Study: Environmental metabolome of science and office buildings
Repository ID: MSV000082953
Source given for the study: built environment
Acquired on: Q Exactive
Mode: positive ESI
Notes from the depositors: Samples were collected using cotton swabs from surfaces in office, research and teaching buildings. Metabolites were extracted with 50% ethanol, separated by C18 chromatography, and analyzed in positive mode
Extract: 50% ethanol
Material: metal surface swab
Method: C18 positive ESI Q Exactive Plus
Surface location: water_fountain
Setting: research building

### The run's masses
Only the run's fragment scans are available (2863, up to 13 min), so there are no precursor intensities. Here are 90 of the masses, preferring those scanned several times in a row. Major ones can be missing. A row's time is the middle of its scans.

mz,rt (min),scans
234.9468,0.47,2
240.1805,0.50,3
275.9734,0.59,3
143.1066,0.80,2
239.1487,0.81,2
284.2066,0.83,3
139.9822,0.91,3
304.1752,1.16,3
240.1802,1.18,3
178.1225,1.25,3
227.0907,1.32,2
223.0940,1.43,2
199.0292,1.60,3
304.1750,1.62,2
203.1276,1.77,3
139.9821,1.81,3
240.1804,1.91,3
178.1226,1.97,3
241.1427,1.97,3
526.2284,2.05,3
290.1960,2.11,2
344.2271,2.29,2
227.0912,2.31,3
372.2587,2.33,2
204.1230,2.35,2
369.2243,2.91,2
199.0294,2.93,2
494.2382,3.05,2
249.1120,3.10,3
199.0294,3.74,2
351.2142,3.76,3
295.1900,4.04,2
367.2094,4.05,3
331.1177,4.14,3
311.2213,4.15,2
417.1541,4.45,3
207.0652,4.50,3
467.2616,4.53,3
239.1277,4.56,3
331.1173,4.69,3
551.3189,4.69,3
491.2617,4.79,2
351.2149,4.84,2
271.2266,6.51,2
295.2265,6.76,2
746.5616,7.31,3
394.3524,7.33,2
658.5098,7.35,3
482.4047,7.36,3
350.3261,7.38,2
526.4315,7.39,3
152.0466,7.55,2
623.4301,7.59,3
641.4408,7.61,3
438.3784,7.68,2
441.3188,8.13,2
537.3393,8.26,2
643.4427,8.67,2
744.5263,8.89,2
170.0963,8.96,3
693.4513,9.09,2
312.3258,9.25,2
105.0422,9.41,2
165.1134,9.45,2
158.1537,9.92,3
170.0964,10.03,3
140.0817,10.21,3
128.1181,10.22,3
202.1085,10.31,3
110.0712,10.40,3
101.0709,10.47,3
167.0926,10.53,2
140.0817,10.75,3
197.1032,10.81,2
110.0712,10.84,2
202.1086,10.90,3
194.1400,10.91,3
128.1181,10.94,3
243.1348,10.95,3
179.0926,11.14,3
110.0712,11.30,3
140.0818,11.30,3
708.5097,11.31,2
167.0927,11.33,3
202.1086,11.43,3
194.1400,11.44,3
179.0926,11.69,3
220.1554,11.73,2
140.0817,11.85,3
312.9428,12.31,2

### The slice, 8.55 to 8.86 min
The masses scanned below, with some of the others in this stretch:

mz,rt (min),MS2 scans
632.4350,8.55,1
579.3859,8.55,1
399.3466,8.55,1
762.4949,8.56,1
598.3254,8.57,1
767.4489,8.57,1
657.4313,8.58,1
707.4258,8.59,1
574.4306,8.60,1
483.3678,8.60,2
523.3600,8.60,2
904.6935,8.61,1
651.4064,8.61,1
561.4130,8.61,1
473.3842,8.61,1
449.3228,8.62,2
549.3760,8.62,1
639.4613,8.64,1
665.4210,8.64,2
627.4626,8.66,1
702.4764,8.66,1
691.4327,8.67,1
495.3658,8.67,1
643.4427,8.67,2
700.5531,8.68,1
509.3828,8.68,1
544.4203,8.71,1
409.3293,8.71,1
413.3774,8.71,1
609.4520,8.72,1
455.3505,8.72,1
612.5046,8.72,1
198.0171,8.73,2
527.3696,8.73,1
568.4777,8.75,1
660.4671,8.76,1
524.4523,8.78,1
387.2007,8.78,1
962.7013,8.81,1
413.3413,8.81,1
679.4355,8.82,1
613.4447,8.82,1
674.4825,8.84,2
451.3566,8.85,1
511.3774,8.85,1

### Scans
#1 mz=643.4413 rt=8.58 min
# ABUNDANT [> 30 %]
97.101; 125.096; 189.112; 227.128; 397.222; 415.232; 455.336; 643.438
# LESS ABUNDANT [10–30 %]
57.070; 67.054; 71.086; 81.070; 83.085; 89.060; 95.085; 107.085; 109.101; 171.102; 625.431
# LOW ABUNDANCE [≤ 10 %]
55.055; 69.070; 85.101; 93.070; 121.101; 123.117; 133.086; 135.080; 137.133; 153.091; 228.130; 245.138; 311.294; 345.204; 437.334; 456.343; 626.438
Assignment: Tentative composition C35H63O10+. (p = 0.58).
Peak assignments: 55.055 C4H7+; 57.070 C4H9+; 67.054 C5H7+; 69.070 C5H9+; 71.086 C5H11+; 81.070 C6H9+; 83.085 C6H11+; 85.101 C6H13+; 93.070 C7H9+; 95.085 C7H11+; 97.101 C7H13+; 107.085 C8H11+; 109.101 C8H13+; 123.117 C9H15+; 135.080 C9H11O+; 137.133 C10H17+; 153.091 C9H13O2+; 171.102 C9H15O3+; 189.112 C9H17O4+; 227.128 C12H19O4+; 245.138 C12H21O5+; 311.294 C20H39O2+; 397.222 C21H33O7+; 415.232 C21H35O8+; 455.336 C26H47O6+; 625.431 C35H61O9+; 643.438 C35H63O10+ (precursor)

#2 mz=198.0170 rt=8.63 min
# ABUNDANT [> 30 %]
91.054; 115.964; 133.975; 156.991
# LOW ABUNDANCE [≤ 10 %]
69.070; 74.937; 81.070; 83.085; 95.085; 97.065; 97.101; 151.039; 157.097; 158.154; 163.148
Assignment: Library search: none. No confident formula.

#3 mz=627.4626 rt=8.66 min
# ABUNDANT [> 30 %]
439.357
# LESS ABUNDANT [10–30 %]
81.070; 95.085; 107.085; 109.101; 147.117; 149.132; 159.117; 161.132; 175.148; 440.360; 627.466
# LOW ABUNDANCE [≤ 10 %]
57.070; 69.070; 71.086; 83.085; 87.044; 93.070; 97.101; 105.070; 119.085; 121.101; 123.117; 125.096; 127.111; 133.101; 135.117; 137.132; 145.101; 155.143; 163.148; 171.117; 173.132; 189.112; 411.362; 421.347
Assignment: Ion C39H63O6+, likely [M+H]+ of C39H62O6; structure open. A better scan would help confirm this. (p = 0.82).
Peak assignments: 57.070 C4H9+; 69.070 C5H9+; 71.086 C5H11+; 81.070 C6H9+; 83.085 C6H11+; 87.044 C4H7O2+; 93.070 C7H9+; 95.085 C7H11+; 97.101 C7H13+; 105.070 C8H9+; 107.085 C8H11+; 109.101 C8H13+; 119.085 C9H11+; 123.117 C9H15+; 127.111 C8H15O+; 133.101 C10H13+; 135.117 C10H15+; 137.132 C10H17+; 145.101 C11H13+; 147.117 C11H15+; 149.132 C11H17+; 155.143 C10H19O+; 159.117 C12H15+; 161.132 C12H17+; 163.148 C12H19+; 171.117 C13H15+; 173.132 C13H17+; 175.148 C13H19+; 189.112 C9H17O4+; 411.362 C29H47O+; 421.347 C30H45O+; 439.357 C30H47O2+; 627.466 C39H63O6+ (precursor)
Structure candidates for C39H62O6 [M+H]+, most likely first: C=C(C)C1CCC2(C(=O)OCC)CCC3(C)C(CCC4C5(C)CCC(OC(=O)CC(C)(C)CC(=O)O)C(C)(C)C5CCC43C)C12 (0.06); C=C(C)C1CCC2(C(=O)OCCC)CCC3(C)C(CCC4C5(C)CCC(OC(=O)CC(C)(C)C(=O)O)C(C)(C)C5CCC43C)C12 (0.05); CC1(C)CCC2(C(=O)O)CCC3(C)C(=CCC4C5(C)CCC(OC(=O)CCCCCCCC(=O)O)C(C)(C)C5CCC43C)C2C1 (in silico) (0.03); not listed (0.86)

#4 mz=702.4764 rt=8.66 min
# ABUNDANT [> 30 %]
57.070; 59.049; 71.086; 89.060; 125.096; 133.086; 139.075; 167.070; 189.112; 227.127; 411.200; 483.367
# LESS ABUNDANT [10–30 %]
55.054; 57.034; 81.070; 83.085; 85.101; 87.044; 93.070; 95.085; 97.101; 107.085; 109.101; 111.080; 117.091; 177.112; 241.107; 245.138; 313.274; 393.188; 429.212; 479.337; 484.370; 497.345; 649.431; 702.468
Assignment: Tentative composition C37H68NO11+.
Peak assignments: 55.054 C4H7+; 57.034 C3H5O+; 57.070 C4H9+; 59.049 C3H7O+; 71.086 C5H11+; 81.070 C6H9+; 83.085 C6H11+; 85.101 C6H13+; 87.044 C4H7O2+; 93.070 C7H9+; 95.085 C7H11+; 97.101 C7H13+; 107.085 C8H11+; 109.101 C8H13+; 111.080 C7H11O+; 117.091 C6H13O2+; 139.075 C8H11O2+; 167.070 C9H11O3+; 189.112 C9H17O4+; 227.127 C12H19O4+; 241.107 C12H17O5+; 245.138 C12H21O5+; 313.274 C19H37O3+; 429.212 C21H33O9+; 479.337 C28H47O6+; 483.367 C28H51O6+; 497.345 C28H49O7+; 649.431 C37H61O9+

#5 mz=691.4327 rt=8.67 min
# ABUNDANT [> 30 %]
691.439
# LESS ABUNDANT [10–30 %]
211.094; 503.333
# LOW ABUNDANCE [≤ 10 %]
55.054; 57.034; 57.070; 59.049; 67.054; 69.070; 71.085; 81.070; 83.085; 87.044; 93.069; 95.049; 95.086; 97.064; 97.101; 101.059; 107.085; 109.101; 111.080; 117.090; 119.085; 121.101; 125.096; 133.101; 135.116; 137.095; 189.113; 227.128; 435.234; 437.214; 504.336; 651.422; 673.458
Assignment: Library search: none. No confident formula. By mass alone: 133.101 C10H13+, 109.101 C8H13+, 107.085 C8H11+, 101.059 C5H9O2+, 97.101 C7H13+, 97.064 C6H9O+, 95.086 C7H11+, 93.069 C7H9+, 87.044 C4H7O2+, 83.085 C6H11+, 81.070 C6H9+, 71.085 C5H11+, 69.070 C5H9+, 67.054 C5H7+, 59.049 C3H7O+, 57.070 C4H9+, 57.034 C3H5O+, 55.054 C4H7+.

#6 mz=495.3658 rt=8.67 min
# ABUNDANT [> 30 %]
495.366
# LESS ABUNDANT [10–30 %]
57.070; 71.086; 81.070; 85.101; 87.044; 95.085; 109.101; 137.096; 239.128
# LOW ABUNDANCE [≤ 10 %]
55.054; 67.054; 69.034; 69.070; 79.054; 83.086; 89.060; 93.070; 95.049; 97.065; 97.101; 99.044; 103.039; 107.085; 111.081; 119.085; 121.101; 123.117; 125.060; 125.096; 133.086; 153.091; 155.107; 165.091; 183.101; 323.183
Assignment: Tentative composition C27H52NaO6+.
Peak assignments: 55.054 C4H7+; 57.070 C4H9+; 67.054 C5H7+; 69.034 C4H5O+; 69.070 C5H9+; 71.086 C5H11+; 79.054 C6H7+; 81.070 C6H9+; 83.086 C6H11+; 85.101 C6H13+; 87.044 C4H7O2+; 93.070 C7H9+; 95.049 C6H7O+; 95.085 C7H11+; 97.065 C6H9O+; 97.101 C7H13+; 99.044 C5H7O2+; 103.039 C4H7O3+; 107.085 C8H11+; 109.101 C8H13+; 111.081 C7H11O+; 119.085 C9H11+; 123.117 C9H15+; 125.060 C7H9O2+; 137.096 C9H13O+; 153.091 C9H13O2+; 155.107 C9H15O2+; 165.091 C10H13O2+; 183.101 C10H15O3+; 239.128 C13H19O4+; 323.183 C16H28NaO5+; 495.366 C27H52NaO6+ (precursor)

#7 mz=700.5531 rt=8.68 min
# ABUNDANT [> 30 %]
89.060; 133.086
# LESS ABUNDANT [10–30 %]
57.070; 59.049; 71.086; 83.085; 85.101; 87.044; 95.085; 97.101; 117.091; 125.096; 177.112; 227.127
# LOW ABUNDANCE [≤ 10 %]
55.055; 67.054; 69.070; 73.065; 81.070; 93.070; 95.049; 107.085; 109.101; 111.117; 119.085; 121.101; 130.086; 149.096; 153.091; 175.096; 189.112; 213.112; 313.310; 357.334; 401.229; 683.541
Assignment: Tentative composition C36H78NO11+. (p = 0.77).
Peak assignments: 55.055 C4H7+; 57.070 C4H9+; 59.049 C3H7O+; 67.054 C5H7+; 69.070 C5H9+; 71.086 C5H11+; 73.065 C4H9O+; 81.070 C6H9+; 83.085 C6H11+; 85.101 C6H13+; 87.044 C4H7O2+; 89.060 C4H9O2+; 93.070 C7H9+; 95.049 C6H7O+; 95.085 C7H11+; 97.101 C7H13+; 107.085 C8H11+; 109.101 C8H13+; 111.117 C8H15+; 117.091 C6H13O2+; 119.085 C9H11+; 133.086 C6H13O3+; 149.096 C10H13O+; 153.091 C9H13O2+; 175.096 C8H15O4+; 177.112 C8H17O4+; 189.112 C9H17O4+; 213.112 C11H17O4+; 227.127 C12H19O4+; 313.310 C20H41O2+
Structure candidates for C36H74O11 [M+NH4]+, most likely first: CCCCCCCCCCCCCCCCOCCOCCOCCOCCOCCOCCOCCOCCOCCOCCO (0.04); CCCCCCCCCCCCOCC(C)OCC(C)OCC(C)OCC(C)OCCOCCOCCOCCOCCOCCO (0.04); CCCCCCCCCCCCCCOCC(C)OCC(C)OCCOCCOCCOCCOCCOCCOCCOCCO (in silico) (0.03); not listed (0.89)

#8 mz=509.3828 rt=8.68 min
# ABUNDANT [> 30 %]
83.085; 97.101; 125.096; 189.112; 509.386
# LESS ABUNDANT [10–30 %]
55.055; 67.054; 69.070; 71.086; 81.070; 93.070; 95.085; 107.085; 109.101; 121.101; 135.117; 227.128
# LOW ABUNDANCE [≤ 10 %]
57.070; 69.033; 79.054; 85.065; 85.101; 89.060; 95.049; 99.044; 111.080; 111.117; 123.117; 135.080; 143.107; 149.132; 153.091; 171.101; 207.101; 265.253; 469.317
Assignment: Tentative composition C30H53O6+. (p = 0.59).
Peak assignments: 55.055 C4H7+; 57.070 C4H9+; 67.054 C5H7+; 69.033 C4H5O+; 69.070 C5H9+; 71.086 C5H11+; 79.054 C6H7+; 81.070 C6H9+; 83.085 C6H11+; 85.065 C5H9O+; 85.101 C6H13+; 93.070 C7H9+; 95.049 C6H7O+; 95.085 C7H11+; 97.101 C7H13+; 99.044 C5H7O2+; 107.085 C8H11+; 109.101 C8H13+; 111.080 C7H11O+; 111.117 C8H15+; 123.117 C9H15+; 135.080 C9H11O+; 135.117 C10H15+; 143.107 C8H15O2+; 149.132 C11H17+; 153.091 C9H13O2+; 171.101 C9H15O3+; 189.112 C9H17O4+; 207.101 C12H15O3+; 227.128 C12H19O4+; 265.253 C18H33O+; 509.386 C30H53O6+ (precursor)

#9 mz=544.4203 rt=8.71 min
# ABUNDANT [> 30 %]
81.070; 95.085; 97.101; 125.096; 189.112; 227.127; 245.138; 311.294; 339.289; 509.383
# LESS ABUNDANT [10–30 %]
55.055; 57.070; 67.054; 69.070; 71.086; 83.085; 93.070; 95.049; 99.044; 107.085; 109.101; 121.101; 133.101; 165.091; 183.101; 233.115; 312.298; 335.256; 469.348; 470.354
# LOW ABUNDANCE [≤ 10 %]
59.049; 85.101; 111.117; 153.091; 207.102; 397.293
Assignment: Tentative composition C30H58NO7+.
Peak assignments: 55.055 C4H7+; 57.070 C4H9+; 59.049 C3H7O+; 67.054 C5H7+; 69.070 C5H9+; 71.086 C5H11+; 81.070 C6H9+; 83.085 C6H11+; 85.101 C6H13+; 93.070 C7H9+; 95.049 C6H7O+; 95.085 C7H11+; 97.101 C7H13+; 99.044 C5H7O2+; 107.085 C8H11+; 109.101 C8H13+; 111.117 C8H15+; 133.101 C10H13+; 153.091 C9H13O2+; 165.091 C10H13O2+; 183.101 C10H15O3+; 189.112 C9H17O4+; 207.102 C12H15O3+; 227.127 C12H19O4+; 245.138 C12H21O5+; 311.294 C20H39O2+; 339.289 C21H39O3+; 397.293 C23H41O5+; 509.383 C30H53O6+

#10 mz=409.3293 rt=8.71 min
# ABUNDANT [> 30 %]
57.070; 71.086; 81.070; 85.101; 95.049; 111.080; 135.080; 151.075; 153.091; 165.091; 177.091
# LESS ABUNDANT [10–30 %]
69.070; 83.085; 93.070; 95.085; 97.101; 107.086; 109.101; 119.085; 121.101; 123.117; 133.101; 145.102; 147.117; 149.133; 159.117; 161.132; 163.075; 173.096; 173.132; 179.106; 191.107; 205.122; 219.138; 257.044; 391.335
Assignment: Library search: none. No confident formula. By mass alone: 173.132 C13H17+, 161.132 C12H17+, 159.117 C12H15+, 149.133 C11H17+, 147.117 C11H15+, 145.102 C11H13+, 135.080 C9H11O+, 133.101 C10H13+, 123.117 C9H15+, 119.085 C9H11+, 111.080 C7H11O+, 109.101 C8H13+, 107.086 C8H11+, 97.101 C7H13+, 95.085 C7H11+, 95.049 C6H7O+, 93.070 C7H9+, 85.101 C6H13+, 83.085 C6H11+, 81.070 C6H9+, 71.086 C5H11+, 69.070 C5H9+, 57.070 C4H9+.

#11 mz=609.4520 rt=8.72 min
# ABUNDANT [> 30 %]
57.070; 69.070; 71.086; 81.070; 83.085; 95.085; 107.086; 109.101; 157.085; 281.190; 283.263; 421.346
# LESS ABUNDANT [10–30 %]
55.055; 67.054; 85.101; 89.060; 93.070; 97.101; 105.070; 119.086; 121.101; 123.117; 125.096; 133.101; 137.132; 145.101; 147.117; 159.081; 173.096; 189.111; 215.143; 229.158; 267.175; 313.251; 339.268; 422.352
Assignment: Tentative composition C39H61O5+. This ion alone may not settle the call. (p = 0.70).
Peak assignments: 55.055 C4H7+; 57.070 C4H9+; 67.054 C5H7+; 69.070 C5H9+; 71.086 C5H11+; 81.070 C6H9+; 83.085 C6H11+; 85.101 C6H13+; 93.070 C7H9+; 95.085 C7H11+; 97.101 C7H13+; 105.070 C8H9+; 107.086 C8H11+; 109.101 C8H13+; 119.086 C9H11+; 123.117 C9H15+; 133.101 C10H13+; 137.132 C10H17+; 145.101 C11H13+; 147.117 C11H15+; 157.085 C8H13O3+; 159.081 C11H11O+; 173.096 C12H13O+; 215.143 C15H19O+; 229.158 C16H21O+; 281.190 C20H25O+; 283.263 C18H35O2+; 339.268 C24H35O+; 421.346 C30H45O+; 422.352 C30H46O+•

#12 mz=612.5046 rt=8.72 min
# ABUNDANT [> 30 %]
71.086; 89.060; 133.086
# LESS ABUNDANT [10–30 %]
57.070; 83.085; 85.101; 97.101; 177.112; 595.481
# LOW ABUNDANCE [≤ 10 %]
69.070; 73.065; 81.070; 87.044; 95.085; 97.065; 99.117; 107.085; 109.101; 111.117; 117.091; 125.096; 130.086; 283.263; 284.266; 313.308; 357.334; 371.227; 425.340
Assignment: Ion C32H70NO9+, likely [M+NH4]+ of C32H66O9; structure open. (p = 0.83).
Peak assignments: 57.070 C4H9+; 69.070 C5H9+; 71.086 C5H11+; 73.065 C4H9O+; 81.070 C6H9+; 83.085 C6H11+; 85.101 C6H13+; 87.044 C4H7O2+; 95.085 C7H11+; 97.065 C6H9O+; 97.101 C7H13+; 99.117 C7H15+; 107.085 C8H11+; 109.101 C8H13+; 111.117 C8H15+; 117.091 C6H13O2+; 283.263 C18H35O2+; 371.227 C16H35O9+
Structure candidates for C32H66O9 [M+NH4]+, most likely first: CCCCCCCCCCCCCCCCOCCOCCOCCOCCOCCOCCOCCOCCO (0.48); CCCCCCCCCCCCCCCCC(O)COCCOCCOCCOCCOCCOCCOCCO (0.04); not listed (0.48)

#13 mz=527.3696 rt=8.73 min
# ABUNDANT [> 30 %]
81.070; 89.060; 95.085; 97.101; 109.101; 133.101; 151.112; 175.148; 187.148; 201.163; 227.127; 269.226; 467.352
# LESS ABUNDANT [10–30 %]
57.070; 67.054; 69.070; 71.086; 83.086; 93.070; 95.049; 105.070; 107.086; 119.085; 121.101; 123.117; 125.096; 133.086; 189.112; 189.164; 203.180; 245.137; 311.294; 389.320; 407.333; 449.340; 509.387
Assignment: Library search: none. No confident formula. By mass alone: 151.112 C10H15O+, 133.101 C10H13+, 133.086 C6H13O3+, 123.117 C9H15+, 119.085 C9H11+, 109.101 C8H13+, 107.086 C8H11+, 105.070 C8H9+, 97.101 C7H13+, 95.085 C7H11+, 95.049 C6H7O+, 93.070 C7H9+, 89.060 C4H9O2+, 83.086 C6H11+, 81.070 C6H9+, 71.086 C5H11+, 69.070 C5H9+, 67.054 C5H7+, 57.070 C4H9+. Possible markers: 133.086 (polyethylene glycol unit), 89.060 (polyethylene glycol unit).

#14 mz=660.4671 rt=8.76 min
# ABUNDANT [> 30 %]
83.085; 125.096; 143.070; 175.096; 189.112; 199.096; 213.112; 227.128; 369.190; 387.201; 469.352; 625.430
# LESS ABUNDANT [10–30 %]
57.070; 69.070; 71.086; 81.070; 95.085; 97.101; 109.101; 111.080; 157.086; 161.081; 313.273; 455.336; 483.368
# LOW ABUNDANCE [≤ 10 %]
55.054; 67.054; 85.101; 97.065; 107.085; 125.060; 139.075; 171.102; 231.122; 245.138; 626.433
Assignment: Tentative composition C35H66NO10+.
Peak assignments: 55.054 C4H7+; 57.070 C4H9+; 67.054 C5H7+; 69.070 C5H9+; 71.086 C5H11+; 81.070 C6H9+; 83.085 C6H11+; 85.101 C6H13+; 95.085 C7H11+; 97.065 C6H9O+; 97.101 C7H13+; 107.085 C8H11+; 109.101 C8H13+; 111.080 C7H11O+; 125.060 C7H9O2+; 139.075 C8H11O2+; 143.070 C7H11O3+; 157.086 C8H13O3+; 161.081 C7H13O4+; 171.102 C9H15O3+; 175.096 C8H15O4+; 189.112 C9H17O4+; 199.096 C10H15O4+; 213.112 C11H17O4+; 227.128 C12H19O4+; 231.122 C11H19O5+; 245.138 C12H21O5+; 313.273 C19H37O3+; 387.201 C19H31O8+; 455.336 C26H47O6+; 469.352 C27H49O6+; 483.368 C28H51O6+; 625.430 C35H61O9+

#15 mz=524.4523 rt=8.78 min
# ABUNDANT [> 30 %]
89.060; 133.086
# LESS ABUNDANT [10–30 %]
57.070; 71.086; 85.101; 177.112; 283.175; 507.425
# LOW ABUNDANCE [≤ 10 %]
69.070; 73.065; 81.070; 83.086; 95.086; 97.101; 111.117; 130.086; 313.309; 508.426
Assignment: Tentatively CCCCCCCCCCCCCCCCOCCOCCOCCOCCOCCOCCO or a related isomer (C28H58O7, [M+NH4]+). (p = 0.64).
Peak assignments: 57.070 C4H9+; 69.070 C5H9+; 71.086 C5H11+; 73.065 C4H9O+; 81.070 C6H9+; 83.086 C6H11+; 85.101 C6H13+; 95.086 C7H11+; 97.101 C7H13+; 111.117 C8H15+; 283.175 C12H27O7+; 507.425 C28H59O7+

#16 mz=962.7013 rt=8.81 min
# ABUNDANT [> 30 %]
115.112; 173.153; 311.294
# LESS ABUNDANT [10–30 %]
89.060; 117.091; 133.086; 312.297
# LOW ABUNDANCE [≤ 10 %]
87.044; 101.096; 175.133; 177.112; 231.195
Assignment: Tentative composition C48H100NO17+. (p = 0.69).
Peak assignments: 87.044 C4H7O2+; 89.060 C4H9O2+; 101.096 C6H13O+; 115.112 C7H15O+; 117.091 C6H13O2+; 133.086 C6H13O3+; 173.153 C10H21O2+; 175.133 C9H19O3+; 177.112 C8H17O4+; 231.195 C13H27O3+; 311.294 C20H39O2+
Structure candidates for C48H96O17 [M+NH4]+, most likely first: CCCCCCCCCCCCCCCCCC(=O)OCCOCCOCCOCCOCCOCCOCCOCCOCCOCCOCCOCCOCCOCCOCCO (in silico) (0.19); not listed (0.81)

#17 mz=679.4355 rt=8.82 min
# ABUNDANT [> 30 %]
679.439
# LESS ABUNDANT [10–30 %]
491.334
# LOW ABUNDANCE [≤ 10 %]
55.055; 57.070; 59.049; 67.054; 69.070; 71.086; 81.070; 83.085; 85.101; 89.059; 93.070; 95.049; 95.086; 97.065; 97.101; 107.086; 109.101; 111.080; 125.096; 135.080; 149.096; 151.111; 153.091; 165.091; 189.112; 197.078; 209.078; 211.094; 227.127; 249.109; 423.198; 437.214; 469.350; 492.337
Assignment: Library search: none. No confident formula. By mass alone: 149.096 C10H13O+, 135.080 C9H11O+, 111.080 C7H11O+, 109.101 C8H13+, 107.086 C8H11+, 97.101 C7H13+, 97.065 C6H9O+, 95.086 C7H11+, 95.049 C6H7O+, 93.070 C7H9+, 89.059 C4H9O2+, 85.101 C6H13+, 83.085 C6H11+, 81.070 C6H9+, 71.086 C5H11+, 69.070 C5H9+, 67.054 C5H7+, 59.049 C3H7O+, 57.070 C4H9+, 55.055 C4H7+.

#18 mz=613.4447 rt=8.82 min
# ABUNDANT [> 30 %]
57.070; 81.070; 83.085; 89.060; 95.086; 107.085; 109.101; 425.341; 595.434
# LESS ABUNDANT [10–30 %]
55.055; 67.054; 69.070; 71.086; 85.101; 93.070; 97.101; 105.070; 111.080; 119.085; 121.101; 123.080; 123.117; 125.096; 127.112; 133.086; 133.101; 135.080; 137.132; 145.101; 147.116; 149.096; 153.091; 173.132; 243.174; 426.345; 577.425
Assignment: Tentative composition C38H61O6+. This ion alone may not settle the call. (p = 0.58).
Peak assignments: 55.055 C4H7+; 57.070 C4H9+; 67.054 C5H7+; 69.070 C5H9+; 71.086 C5H11+; 81.070 C6H9+; 83.085 C6H11+; 85.101 C6H13+; 93.070 C7H9+; 95.086 C7H11+; 97.101 C7H13+; 105.070 C8H9+; 107.085 C8H11+; 109.101 C8H13+; 111.080 C7H11O+; 119.085 C9H11+; 123.080 C8H11O+; 123.117 C9H15+; 127.112 C8H15O+; 133.101 C10H13+; 135.080 C9H11O+; 137.132 C10H17+; 145.101 C11H13+; 147.116 C11H15+; 149.096 C10H13O+; 153.091 C9H13O2+; 173.132 C13H17+; 243.174 C17H23O+; 425.341 C29H45O2+; 577.425 C38H57O4+; 595.434 C38H59O5+

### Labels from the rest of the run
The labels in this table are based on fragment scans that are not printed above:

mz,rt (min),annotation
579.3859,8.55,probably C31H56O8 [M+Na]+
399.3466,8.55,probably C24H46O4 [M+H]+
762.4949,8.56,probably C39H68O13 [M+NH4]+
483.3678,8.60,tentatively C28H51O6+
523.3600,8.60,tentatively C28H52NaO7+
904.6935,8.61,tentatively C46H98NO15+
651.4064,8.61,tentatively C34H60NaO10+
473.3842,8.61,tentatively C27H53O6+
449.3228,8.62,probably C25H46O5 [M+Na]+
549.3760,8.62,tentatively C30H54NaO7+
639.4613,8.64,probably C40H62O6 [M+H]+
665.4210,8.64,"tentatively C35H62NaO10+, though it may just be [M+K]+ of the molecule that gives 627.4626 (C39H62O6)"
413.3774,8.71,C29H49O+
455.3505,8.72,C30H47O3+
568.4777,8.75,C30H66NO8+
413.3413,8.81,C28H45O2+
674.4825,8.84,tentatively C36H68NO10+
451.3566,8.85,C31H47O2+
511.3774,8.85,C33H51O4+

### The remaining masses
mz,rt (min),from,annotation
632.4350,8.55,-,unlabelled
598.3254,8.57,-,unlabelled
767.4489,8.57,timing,probably [M+Na]+ of the molecule that gives 762.4949 (C39H68O13)
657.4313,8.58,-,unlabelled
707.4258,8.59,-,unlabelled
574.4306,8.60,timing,probably [M+NH4]+ of the molecule that gives 579.3859 (C31H56O8)
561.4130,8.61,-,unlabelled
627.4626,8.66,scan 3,probably C39H62O6 [M+H]+
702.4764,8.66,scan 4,tentatively C37H68NO11+
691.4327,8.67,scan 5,unlabelled
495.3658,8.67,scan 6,tentatively C27H52NaO6+
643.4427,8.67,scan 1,tentatively C35H63O10+
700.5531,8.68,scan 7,tentatively C36H78NO11+
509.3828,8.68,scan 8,tentatively C30H53O6+
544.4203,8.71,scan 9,tentatively C30H58NO7+
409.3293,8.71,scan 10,unlabelled
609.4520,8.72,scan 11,tentatively C39H61O5+
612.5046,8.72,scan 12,probably C32H66O9 [M+NH4]+
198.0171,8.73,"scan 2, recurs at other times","unlabelled (perhaps background, or a peak's tail)"
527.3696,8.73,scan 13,unlabelled
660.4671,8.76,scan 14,tentatively C35H66NO10+
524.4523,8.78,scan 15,"tentatively CCCCCCCCCCCCCCCCOCCOCCOCCOCCOCCOCCO or an isomer, C28H58O7 [M+NH4]+, usually a lab contaminant"
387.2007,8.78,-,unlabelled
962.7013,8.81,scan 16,tentatively C48H100NO17+
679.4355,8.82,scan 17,unlabelled
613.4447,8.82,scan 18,tentatively C38H61O6+

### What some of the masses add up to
- At 8.55 min, 2 masses probably come from one molecule, C31H56O8: 579.3859 [M+Na]+ and 574.4306 [M+NH4]+.
- At 8.56 min, 2 masses probably come from one molecule, C39H68O13: 762.4949 [M+NH4]+ and 767.4489 [M+Na]+.